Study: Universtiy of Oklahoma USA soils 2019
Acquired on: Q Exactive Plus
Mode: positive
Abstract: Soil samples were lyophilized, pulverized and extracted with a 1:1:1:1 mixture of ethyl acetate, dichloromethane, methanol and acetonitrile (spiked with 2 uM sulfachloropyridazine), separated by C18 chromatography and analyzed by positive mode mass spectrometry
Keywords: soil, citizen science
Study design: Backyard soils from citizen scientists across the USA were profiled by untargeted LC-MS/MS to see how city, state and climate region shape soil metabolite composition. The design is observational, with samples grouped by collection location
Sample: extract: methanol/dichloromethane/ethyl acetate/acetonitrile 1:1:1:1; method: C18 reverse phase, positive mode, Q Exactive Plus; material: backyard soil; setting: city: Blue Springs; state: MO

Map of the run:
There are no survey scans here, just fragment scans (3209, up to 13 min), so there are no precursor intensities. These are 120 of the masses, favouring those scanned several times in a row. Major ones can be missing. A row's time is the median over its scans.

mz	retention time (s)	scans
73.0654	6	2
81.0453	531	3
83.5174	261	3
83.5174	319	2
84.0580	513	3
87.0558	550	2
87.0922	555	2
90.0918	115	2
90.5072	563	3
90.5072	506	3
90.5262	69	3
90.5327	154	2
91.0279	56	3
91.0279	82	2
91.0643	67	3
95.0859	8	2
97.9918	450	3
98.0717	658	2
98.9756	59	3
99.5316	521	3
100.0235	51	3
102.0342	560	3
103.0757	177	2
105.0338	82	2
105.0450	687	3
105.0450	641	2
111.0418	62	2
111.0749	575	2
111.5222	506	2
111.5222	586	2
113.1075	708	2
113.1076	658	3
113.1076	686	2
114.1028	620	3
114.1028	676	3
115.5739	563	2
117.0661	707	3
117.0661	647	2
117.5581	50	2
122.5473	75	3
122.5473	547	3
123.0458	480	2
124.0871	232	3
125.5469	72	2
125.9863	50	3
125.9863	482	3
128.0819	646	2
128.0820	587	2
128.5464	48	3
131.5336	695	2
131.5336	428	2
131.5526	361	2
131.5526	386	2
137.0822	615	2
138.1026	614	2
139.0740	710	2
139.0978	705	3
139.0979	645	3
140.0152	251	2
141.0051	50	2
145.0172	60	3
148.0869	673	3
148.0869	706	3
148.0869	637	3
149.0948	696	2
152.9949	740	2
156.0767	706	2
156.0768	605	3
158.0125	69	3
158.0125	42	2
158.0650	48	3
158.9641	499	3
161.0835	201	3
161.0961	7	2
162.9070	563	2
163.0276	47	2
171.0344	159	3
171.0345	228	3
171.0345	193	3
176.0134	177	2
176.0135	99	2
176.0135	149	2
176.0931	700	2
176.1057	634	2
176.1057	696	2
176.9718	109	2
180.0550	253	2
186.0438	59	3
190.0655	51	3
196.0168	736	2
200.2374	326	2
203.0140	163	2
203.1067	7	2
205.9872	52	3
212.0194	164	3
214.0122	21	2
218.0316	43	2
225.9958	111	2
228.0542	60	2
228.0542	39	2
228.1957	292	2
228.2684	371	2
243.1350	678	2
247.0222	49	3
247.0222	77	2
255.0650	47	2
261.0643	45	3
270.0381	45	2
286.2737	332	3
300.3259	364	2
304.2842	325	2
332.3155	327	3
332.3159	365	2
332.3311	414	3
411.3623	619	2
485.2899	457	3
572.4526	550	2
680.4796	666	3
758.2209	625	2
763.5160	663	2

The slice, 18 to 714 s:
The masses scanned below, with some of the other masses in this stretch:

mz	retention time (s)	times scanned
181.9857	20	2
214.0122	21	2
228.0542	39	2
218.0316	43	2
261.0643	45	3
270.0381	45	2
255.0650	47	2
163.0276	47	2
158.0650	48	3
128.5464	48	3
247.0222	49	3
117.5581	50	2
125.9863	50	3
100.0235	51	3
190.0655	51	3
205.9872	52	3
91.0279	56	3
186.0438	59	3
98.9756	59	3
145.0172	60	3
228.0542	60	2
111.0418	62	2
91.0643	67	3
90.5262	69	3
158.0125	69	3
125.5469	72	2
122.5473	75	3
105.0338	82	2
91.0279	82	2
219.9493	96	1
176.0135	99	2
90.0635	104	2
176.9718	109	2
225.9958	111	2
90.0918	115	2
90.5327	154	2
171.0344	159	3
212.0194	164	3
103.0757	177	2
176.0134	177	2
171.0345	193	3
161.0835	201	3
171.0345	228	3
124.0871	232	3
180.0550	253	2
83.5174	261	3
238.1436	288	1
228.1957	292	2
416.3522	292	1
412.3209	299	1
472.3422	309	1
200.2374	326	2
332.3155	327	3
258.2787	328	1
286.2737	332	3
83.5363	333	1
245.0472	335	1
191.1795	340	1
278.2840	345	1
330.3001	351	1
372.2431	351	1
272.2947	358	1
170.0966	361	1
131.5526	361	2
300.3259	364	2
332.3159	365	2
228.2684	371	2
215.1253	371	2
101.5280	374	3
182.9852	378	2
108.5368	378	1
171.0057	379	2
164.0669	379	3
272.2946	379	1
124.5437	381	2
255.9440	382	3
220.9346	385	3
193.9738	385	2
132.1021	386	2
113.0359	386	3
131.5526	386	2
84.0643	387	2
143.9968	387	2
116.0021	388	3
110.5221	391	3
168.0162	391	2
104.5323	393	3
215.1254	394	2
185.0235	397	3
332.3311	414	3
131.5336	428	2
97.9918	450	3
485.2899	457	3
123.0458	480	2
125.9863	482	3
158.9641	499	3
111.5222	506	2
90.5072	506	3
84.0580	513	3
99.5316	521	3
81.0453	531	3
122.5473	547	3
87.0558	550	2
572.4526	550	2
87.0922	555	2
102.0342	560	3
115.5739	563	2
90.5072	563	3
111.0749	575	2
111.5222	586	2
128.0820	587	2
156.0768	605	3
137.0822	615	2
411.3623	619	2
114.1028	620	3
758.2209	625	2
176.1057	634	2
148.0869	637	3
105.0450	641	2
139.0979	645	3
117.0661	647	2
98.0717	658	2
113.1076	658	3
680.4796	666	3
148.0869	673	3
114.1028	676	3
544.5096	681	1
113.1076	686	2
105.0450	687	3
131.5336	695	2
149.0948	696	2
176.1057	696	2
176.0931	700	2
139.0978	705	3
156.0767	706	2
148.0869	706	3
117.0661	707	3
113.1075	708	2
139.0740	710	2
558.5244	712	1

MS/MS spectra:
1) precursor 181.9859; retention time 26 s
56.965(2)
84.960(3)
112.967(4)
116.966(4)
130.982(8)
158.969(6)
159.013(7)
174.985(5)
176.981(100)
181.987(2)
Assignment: Likely inorganic or metal-containing ion.

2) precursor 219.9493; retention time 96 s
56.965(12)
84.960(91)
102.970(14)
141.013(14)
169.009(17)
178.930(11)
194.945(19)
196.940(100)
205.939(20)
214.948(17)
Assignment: Likely inorganic or metal-containing ion.

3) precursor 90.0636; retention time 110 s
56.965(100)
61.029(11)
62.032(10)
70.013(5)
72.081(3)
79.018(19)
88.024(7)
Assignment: Losses from the precursor: C2H4 to 62.032. No formula scored well. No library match.

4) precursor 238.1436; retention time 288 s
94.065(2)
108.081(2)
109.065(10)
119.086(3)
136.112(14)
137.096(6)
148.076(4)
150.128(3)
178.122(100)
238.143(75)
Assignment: Likely formula C13H19NO3 ([M+H]+, ion C13H20NO3+).
Peak formulas, by exact mass:
- 238.143 = C13H20NO3+ precursor
- 178.122 = C11H16NO+ (C2H4O2 lost)
- 137.096 = C9H13O+
- 136.112 = C9H14N+
- 109.065 = C7H9O+

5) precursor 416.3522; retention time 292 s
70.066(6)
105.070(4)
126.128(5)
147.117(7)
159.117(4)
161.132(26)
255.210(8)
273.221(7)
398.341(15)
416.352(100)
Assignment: Putatively Tomatidine (C27H45NO2, [M+H]+): C1NC2(CCC1C)OC1CC3C4CCC5CC(O)CCC5(C)C4CCC3(C)C1C2C.
Peak formulas, by exact mass:
- 416.352 = C27H46NO2+ precursor
- 273.221 = C19H29O+
- 255.210 = C19H27+
- 161.132 = C12H17+
- 159.117 = C12H15+
- 147.117 = C11H15+
- 126.128 = C8H16N+
- 105.070 = C8H9+
- 70.066 = C4H8N+

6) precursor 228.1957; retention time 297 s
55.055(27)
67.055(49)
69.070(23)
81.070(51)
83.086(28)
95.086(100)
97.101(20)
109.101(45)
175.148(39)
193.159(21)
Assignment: Composition C13H26NO2+; not identified further.
Peak formulas, by exact mass:
- 193.159 = C13H21O+ (H2O + NH3 lost)
- 175.148 = C13H19+ (2 H2O + NH3 lost)
- 109.101 = C8H13+
- 97.101 = C7H13+
- 95.086 = C7H11+
- 83.086 = C6H11+
- 81.070 = C6H9+
- 69.070 = C5H9+
- 67.055 = C5H7+
- 55.055 = C4H7+

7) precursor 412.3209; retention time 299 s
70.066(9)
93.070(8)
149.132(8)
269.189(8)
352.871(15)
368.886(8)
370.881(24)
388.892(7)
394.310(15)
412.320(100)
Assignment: Composition C27H42NO2+; not identified further.

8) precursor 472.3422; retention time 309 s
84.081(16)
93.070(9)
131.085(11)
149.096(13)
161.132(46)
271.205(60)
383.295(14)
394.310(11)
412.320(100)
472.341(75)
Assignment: Small ions: 161.132 C12H17+, 131.085 C10H11+, 93.070 C7H9+, 84.081 C5H10N+. Possible markers: 84.081 (lysine or pipecolate immonium). No formula scored well. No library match.

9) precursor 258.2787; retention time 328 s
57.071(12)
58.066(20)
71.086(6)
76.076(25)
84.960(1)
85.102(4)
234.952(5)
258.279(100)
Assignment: Composition C16H36NO+; not identified further.
Peak formulas, by exact mass:
- 258.279 = C16H36NO+ precursor
- 85.102 = C6H13+
- 76.076 = C3H10NO+
- 71.086 = C5H11+
- 58.066 = C3H8N+
- 57.071 = C4H9+

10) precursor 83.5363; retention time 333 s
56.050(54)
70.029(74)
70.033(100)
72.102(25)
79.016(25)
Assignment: No formula scored well. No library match.

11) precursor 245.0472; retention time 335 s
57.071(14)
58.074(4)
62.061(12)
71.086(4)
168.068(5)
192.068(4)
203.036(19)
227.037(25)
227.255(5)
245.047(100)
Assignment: Best ion formula, uncertain: C13H10ClN2O+.

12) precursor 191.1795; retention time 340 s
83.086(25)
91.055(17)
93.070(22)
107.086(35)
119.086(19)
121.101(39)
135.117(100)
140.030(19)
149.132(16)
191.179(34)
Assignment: Composition C14H23+; not identified further.
Peak formulas, by exact mass:
- 191.179 = C14H23+ precursor
- 149.132 = C11H17+ (C3H6 lost)
- 135.117 = C10H15+ (C4H8 lost)
- 121.101 = C9H13+ (C5H10 lost)
- 119.086 = C9H11+ (C5H12 lost)
- 107.086 = C8H11+ (C6H12 lost)
- 93.070 = C7H9+ (C7H14 lost)
- 91.055 = C7H7+
- 83.086 = C6H11+

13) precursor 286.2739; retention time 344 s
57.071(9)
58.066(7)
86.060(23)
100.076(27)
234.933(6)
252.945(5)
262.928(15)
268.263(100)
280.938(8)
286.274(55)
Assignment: Likely formula C17H35NO2 ([M+H]+, ion C17H36NO2+).
Peak formulas, by exact mass:
- 286.274 = C17H36NO2+ precursor
- 268.263 = C17H34NO+ (H2O lost)
- 100.076 = C5H10NO+
- 86.060 = C4H8NO+
- 58.066 = C3H8N+
- 57.071 = C4H9+

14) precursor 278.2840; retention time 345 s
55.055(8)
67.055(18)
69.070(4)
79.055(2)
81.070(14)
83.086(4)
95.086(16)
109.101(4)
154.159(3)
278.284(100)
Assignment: Likely formula C19H35N ([M+H]+, ion C19H36N+).
Peak formulas, by exact mass:
- 278.284 = C19H36N+ precursor
- 154.159 = C10H20N+
- 109.101 = C8H13+
- 95.086 = C7H11+
- 83.086 = C6H11+
- 81.070 = C6H9+
- 79.055 = C6H7+
- 69.070 = C5H9+
- 67.055 = C5H7+
- 55.055 = C4H7+

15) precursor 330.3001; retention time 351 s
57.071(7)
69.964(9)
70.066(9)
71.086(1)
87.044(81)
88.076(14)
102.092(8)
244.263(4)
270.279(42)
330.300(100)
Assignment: Composition C19H40NO3+; not identified further.
Peak formulas, by exact mass:
- 330.300 = C19H40NO3+ precursor
- 270.279 = C17H36NO+ (C2H4O2 lost)
- 102.092 = C5H12NO+
- 88.076 = C4H10NO+
- 87.044 = C4H7O2+
- 70.066 = C4H8N+
- 57.071 = C4H9+
Possible structures for C19H39NO3 [M+H]+ (probability):
- CCCCCCCCCCCCCN(CCO)CCOC(C)=O (in silico): 0.14
- other: 0.86

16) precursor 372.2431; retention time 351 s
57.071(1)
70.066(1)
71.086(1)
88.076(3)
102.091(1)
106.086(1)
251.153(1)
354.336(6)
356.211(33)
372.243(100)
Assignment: Small ions: 88.076 C4H10NO+. No formula scored well. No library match.

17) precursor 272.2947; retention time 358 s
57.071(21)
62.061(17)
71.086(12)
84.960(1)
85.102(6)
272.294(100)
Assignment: Likely formula C17H37NO ([M+H]+, ion C17H38NO+).
Peak formulas, by exact mass:
- 272.294 = C17H38NO+ precursor
- 85.102 = C6H13+
- 71.086 = C5H11+
- 62.061 = C2H8NO+
- 57.071 = C4H9+
Possible structures for C17H37NO [M+H]+ (probability):
- CCCCCCCCCCCCCC(C)NCCO (in silico): 0.12
- 2-pentadecoxyethanamine, CCCCCCCCCCCCCCCOCCN: 0.10
- other: 0.78

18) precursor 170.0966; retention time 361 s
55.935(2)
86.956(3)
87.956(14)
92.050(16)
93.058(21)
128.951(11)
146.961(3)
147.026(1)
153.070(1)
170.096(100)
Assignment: Composition C12H12N+; not identified further.
Peak formulas, by exact mass:
- 170.096 = C12H12N+ precursor
- 153.070 = C12H9+ (NH3 lost)
- 93.058 = C6H7N+•
- 92.050 = C6H6N+ (C6H6 lost)

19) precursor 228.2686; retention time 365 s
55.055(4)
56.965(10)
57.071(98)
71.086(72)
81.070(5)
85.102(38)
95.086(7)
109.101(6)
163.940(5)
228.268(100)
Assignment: Composition C15H34N+; not identified further.
Peak formulas, by exact mass:
- 228.268 = C15H34N+ precursor
- 85.102 = C6H13+
- 71.086 = C5H11+
- 57.071 = C4H9+
- 55.055 = C4H7+

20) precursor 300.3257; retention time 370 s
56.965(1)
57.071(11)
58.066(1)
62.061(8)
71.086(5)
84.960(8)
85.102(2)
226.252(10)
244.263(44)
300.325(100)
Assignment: Likely formula C19H41NO ([M+H]+, ion C19H42NO+).
Peak formulas, by exact mass:
- 300.325 = C19H42NO+ precursor
- 244.263 = C15H34NO+ (C4H8 lost)
- 71.086 = C5H11+
- 62.061 = C2H8NO+
- 57.071 = C4H9+

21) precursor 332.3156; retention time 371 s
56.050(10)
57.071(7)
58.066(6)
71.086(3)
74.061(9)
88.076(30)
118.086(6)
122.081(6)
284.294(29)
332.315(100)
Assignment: Composition C19H42NO3+; not identified further.
Peak formulas, by exact mass:
- 332.315 = C19H42NO3+ precursor
- 284.294 = C18H38NO+ (CH4O2 lost)
- 122.081 = C4H12NO3+
- 118.086 = C5H12NO2+
- 88.076 = C4H10NO+
- 74.061 = C3H8NO+
- 71.086 = C5H11+
- 58.066 = C3H8N+
- 57.071 = C4H9+
- 56.050 = C3H6N+

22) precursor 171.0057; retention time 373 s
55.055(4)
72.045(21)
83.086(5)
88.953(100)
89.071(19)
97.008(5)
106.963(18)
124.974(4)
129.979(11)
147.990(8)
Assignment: No formula scored well. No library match.

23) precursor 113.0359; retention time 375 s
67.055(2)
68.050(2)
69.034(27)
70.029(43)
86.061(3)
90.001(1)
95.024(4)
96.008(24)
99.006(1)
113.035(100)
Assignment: Tentatively Uracil, O=c1cc[nH]c(=O)[nH]1 (C4H4N2O2, [M+H]+).
Peak formulas, by exact mass:
- 113.035 = C4H5N2O2+ precursor
- 96.008 = C4H2NO2+ (NH3 lost)
- 95.024 = C4H3N2O+ (H2O lost)
- 70.029 = C3H4NO+ (HNCO lost)
Possible structures for C4H4N2O2 [M+H]+ (probability):
- Uracil, O=c1cc[nH]c(=O)[nH]1: 0.52
- other: 0.48

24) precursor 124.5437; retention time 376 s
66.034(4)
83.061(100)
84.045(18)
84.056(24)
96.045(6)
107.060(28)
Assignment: No formula scored well. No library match.

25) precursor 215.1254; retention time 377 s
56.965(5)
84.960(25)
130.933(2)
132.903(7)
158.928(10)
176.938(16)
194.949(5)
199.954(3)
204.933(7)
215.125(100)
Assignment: Likely inorganic or metal-containing ion.

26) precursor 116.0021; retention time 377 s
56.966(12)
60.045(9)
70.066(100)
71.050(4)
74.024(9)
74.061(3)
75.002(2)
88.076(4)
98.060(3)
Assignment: No formula scored well. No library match.

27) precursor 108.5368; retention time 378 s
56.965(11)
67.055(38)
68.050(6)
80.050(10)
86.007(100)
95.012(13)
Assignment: No formula scored well. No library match.

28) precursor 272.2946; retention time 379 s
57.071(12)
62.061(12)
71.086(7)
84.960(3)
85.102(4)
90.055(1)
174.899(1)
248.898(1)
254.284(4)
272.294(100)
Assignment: Likely formula C17H37NO ([M+H]+, ion C17H38NO+).
Peak formulas, by exact mass:
- 272.294 = C17H38NO+ precursor
- 254.284 = C17H36N+ (H2O lost)
- 85.102 = C6H13+
- 71.086 = C5H11+
- 62.061 = C2H8NO+
- 57.071 = C4H9+
Possible structures for C17H37NO [M+H]+ (probability):
- CCCCCCCCCCCCCC(C)NCCO (in silico): 0.12
- 2-pentadecoxyethanamine, CCCCCCCCCCCCCCCOCCN: 0.10
- other: 0.78

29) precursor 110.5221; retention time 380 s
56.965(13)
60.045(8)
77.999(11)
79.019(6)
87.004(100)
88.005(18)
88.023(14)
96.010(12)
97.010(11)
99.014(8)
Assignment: No formula scored well. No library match.

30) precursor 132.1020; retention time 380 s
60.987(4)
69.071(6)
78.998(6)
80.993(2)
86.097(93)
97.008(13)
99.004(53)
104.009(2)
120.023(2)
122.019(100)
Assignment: Likely formula C6H13NO2 ([M+H]+, ion C6H14NO2+). Some main peaks are unassigned, so the spectrum may be mixed.

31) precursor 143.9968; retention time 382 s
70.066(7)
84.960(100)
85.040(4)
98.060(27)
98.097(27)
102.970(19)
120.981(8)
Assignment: Likely inorganic or metal-containing ion. This scan alone may not settle the call.

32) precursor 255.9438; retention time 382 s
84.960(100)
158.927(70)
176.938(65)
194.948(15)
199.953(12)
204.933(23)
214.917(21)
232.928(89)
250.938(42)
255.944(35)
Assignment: Likely inorganic or metal-containing ion.

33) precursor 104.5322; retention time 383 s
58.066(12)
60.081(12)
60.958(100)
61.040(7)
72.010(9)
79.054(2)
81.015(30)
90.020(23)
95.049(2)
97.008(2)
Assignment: No formula scored well. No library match.

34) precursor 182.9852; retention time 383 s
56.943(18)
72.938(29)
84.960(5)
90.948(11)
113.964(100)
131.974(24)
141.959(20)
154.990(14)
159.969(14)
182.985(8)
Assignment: Likely inorganic or metal-containing ion.

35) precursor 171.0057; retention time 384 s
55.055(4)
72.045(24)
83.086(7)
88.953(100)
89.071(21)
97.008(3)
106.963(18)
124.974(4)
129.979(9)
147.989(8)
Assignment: No formula scored well. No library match.

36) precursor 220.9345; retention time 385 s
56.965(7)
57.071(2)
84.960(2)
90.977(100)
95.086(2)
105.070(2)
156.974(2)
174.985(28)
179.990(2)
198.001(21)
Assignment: Likely inorganic or metal-containing ion.

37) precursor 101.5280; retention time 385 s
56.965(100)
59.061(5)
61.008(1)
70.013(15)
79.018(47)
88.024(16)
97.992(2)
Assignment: No formula scored well. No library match.

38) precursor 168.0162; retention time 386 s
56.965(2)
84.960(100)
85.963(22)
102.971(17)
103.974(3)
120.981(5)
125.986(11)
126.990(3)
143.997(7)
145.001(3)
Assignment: Likely inorganic or metal-containing ion.

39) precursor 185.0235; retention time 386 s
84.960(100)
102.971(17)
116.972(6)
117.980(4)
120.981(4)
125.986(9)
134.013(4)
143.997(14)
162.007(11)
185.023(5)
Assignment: Reads as calcium adduct ion (CaC5H9N2O3+).

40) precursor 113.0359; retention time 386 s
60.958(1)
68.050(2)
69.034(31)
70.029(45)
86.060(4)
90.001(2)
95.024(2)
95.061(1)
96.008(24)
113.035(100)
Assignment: Tentatively Uracil, O=c1cc[nH]c(=O)[nH]1 (C4H4N2O2, [M+H]+).
Peak formulas, by exact mass:
- 113.035 = C4H5N2O2+ precursor
- 96.008 = C4H2NO2+ (NH3 lost)
- 95.024 = C4H3N2O+ (H2O lost)
- 70.029 = C3H4NO+ (HNCO lost)
Possible structures for C4H4N2O2 [M+H]+ (probability):
- Uracil, O=c1cc[nH]c(=O)[nH]1: 0.52
- other: 0.48

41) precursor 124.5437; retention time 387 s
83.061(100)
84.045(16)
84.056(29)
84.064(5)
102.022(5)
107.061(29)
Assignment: No formula scored well. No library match.

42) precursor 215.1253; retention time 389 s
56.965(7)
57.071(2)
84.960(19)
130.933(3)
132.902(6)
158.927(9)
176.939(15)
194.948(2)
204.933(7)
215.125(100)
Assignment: Likely inorganic or metal-containing ion.

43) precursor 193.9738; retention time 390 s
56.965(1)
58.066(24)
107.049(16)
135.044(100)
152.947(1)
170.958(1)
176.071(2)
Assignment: No formula scored well. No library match.

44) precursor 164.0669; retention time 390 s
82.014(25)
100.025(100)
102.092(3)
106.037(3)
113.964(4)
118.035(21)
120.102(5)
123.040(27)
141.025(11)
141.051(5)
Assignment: Reads as magnesium adduct ion (MgC6H10N3O+).

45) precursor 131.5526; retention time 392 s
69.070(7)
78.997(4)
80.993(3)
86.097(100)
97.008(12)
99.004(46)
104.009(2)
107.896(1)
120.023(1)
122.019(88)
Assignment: No formula scored well. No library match.

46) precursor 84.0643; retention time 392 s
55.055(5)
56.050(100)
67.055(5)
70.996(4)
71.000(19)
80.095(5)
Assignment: No formula scored well. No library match.

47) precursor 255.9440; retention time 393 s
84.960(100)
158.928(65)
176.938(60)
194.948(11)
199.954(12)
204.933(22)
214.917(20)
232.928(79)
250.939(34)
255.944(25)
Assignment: Likely inorganic or metal-containing ion.

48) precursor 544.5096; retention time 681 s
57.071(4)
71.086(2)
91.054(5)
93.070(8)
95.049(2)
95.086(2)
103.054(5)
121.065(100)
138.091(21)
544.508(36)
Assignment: Putatively n-(4-Hydroxyphenethyl)octacosanamide (C36H65NO2, [M+H]+): C(CCCCCCCCCCCCCCCCC)CCCCCCCCCC(=O)NCCc1ccc(O)cc1 The spectrum does not place double bonds or branches.
Peak formulas, by exact mass:
- 544.508 = C36H66NO2+ precursor
- 138.091 = C8H12NO+
- 121.065 = C8H9O+
- 103.054 = C8H7+
- 95.086 = C7H11+
- 93.070 = C7H9+
- 91.054 = C7H7+
- 71.086 = C5H11+
- 57.071 = C4H9+

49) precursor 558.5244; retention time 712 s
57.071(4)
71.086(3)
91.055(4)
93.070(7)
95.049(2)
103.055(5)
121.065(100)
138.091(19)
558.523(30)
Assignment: Composition C37H68NO2+; not identified further.
Peak formulas, by exact mass:
- 558.523 = C37H68NO2+ precursor
- 138.091 = C8H12NO+
- 121.065 = C8H9O+
- 103.055 = C8H7+
- 93.070 = C7H9+

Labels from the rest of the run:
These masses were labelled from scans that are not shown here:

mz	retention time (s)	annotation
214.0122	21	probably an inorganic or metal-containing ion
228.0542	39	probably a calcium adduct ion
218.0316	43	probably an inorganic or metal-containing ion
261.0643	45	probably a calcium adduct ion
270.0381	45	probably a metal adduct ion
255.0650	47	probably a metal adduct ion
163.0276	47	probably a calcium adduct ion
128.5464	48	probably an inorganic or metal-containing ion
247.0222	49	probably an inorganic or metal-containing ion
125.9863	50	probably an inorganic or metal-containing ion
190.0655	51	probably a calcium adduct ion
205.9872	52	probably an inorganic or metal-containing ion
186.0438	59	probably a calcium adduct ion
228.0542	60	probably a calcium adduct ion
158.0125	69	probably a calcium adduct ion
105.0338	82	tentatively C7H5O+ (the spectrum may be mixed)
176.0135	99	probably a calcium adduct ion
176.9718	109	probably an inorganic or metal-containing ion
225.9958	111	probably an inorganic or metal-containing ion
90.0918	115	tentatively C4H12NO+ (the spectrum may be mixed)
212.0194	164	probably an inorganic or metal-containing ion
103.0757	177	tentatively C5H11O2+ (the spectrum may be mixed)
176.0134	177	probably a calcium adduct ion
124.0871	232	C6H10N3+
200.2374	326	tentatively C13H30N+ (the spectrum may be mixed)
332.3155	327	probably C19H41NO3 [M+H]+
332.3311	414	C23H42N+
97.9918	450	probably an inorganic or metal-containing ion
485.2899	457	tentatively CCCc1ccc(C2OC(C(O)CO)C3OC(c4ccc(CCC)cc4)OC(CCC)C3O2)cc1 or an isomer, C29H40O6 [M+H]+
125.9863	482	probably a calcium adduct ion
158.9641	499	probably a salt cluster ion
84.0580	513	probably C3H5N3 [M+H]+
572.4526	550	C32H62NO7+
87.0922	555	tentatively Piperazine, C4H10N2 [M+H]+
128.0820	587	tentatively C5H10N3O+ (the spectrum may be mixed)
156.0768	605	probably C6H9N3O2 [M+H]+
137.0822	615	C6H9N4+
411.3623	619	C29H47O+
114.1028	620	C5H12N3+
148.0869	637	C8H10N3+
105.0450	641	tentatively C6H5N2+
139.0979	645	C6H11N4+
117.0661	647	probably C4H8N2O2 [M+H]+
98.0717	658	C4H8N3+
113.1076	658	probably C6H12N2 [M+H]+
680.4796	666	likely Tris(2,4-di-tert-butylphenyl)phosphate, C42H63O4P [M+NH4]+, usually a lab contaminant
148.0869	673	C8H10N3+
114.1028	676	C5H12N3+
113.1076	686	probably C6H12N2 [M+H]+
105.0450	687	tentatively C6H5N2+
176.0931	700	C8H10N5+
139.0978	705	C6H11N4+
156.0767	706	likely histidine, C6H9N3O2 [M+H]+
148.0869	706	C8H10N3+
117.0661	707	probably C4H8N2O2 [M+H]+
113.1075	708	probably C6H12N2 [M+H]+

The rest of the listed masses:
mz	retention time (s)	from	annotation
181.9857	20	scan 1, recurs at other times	probably an inorganic or metal-containing ion (perhaps background, or a peak's tail)
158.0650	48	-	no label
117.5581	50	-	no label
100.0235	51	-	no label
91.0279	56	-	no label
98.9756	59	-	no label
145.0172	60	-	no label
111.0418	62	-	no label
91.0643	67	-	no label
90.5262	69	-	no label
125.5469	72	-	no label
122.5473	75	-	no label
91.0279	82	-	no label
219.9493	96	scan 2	probably an inorganic or metal-containing ion
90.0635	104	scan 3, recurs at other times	no label (perhaps background, or a peak's tail)
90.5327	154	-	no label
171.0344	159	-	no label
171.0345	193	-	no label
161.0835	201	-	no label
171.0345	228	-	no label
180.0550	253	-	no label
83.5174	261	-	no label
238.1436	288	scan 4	probably C13H19NO3 [M+H]+
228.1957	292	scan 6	C13H26NO2+
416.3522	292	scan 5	putatively Tomatidine, C27H45NO2 [M+H]+
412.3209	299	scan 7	probably C27H42NO2+
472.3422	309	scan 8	no label
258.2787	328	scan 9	C16H36NO+
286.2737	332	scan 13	probably C17H35NO2 [M+H]+
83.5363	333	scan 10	no label
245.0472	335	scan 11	tentatively C13H10ClN2O+
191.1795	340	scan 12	C14H23+
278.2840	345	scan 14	probably C19H35N [M+H]+
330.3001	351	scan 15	C19H40NO3+
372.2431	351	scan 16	no label
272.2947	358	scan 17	probably C17H37NO [M+H]+
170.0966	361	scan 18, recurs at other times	C12H12N+ (perhaps background, or a peak's tail)
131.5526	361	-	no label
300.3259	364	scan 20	probably C19H41NO [M+H]+
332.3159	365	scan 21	C19H42NO3+
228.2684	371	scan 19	C15H34N+
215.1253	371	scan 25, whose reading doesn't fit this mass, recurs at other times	no label (perhaps background, or a peak's tail)
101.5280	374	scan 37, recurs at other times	no label (perhaps background, or a peak's tail)
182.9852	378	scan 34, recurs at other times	probably an inorganic or metal-containing ion (perhaps background, or a peak's tail)
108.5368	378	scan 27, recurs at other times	no label (perhaps background, or a peak's tail)
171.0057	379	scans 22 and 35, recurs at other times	no label (perhaps background, or a peak's tail)
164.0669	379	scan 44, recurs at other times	probably a magnesium adduct ion (perhaps background, or a peak's tail)
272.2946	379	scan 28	probably C17H37NO [M+H]+
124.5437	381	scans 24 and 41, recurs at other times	no label (perhaps background, or a peak's tail)
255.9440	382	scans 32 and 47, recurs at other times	probably an inorganic or metal-containing ion (perhaps background, or a peak's tail)
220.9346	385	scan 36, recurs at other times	probably an inorganic or metal-containing ion (perhaps background, or a peak's tail)
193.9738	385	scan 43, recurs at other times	no label (perhaps background, or a peak's tail)
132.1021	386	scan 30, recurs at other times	probably C6H13NO2 [M+H]+ (the spectrum may be mixed) (perhaps background, or a peak's tail)
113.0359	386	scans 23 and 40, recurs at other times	tentatively Uracil, C4H4N2O2 [M+H]+ (perhaps background, or a peak's tail)
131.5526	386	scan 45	no label
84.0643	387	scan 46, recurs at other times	no label (perhaps background, or a peak's tail)
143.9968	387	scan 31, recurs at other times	probably an inorganic or metal-containing ion (perhaps background, or a peak's tail)
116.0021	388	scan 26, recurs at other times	no label (perhaps background, or a peak's tail)
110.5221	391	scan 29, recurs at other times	no label (perhaps background, or a peak's tail)
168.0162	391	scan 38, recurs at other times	probably an inorganic or metal-containing ion (perhaps background, or a peak's tail)
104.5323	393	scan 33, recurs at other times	no label (perhaps background, or a peak's tail)
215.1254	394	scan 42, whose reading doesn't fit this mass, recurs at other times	no label (perhaps background, or a peak's tail)
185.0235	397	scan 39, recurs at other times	probably a calcium adduct ion (perhaps background, or a peak's tail)
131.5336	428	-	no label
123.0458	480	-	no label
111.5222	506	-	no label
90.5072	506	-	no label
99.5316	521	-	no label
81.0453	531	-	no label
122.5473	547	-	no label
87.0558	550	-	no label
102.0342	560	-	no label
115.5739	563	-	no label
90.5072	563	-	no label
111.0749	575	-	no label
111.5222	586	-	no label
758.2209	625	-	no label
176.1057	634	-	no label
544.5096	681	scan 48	putatively n-(4-Hydroxyphenethyl)octacosanamide or an isomer, C36H65NO2 [M+H]+
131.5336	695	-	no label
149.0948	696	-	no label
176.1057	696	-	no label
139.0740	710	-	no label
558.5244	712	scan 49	C37H68NO2+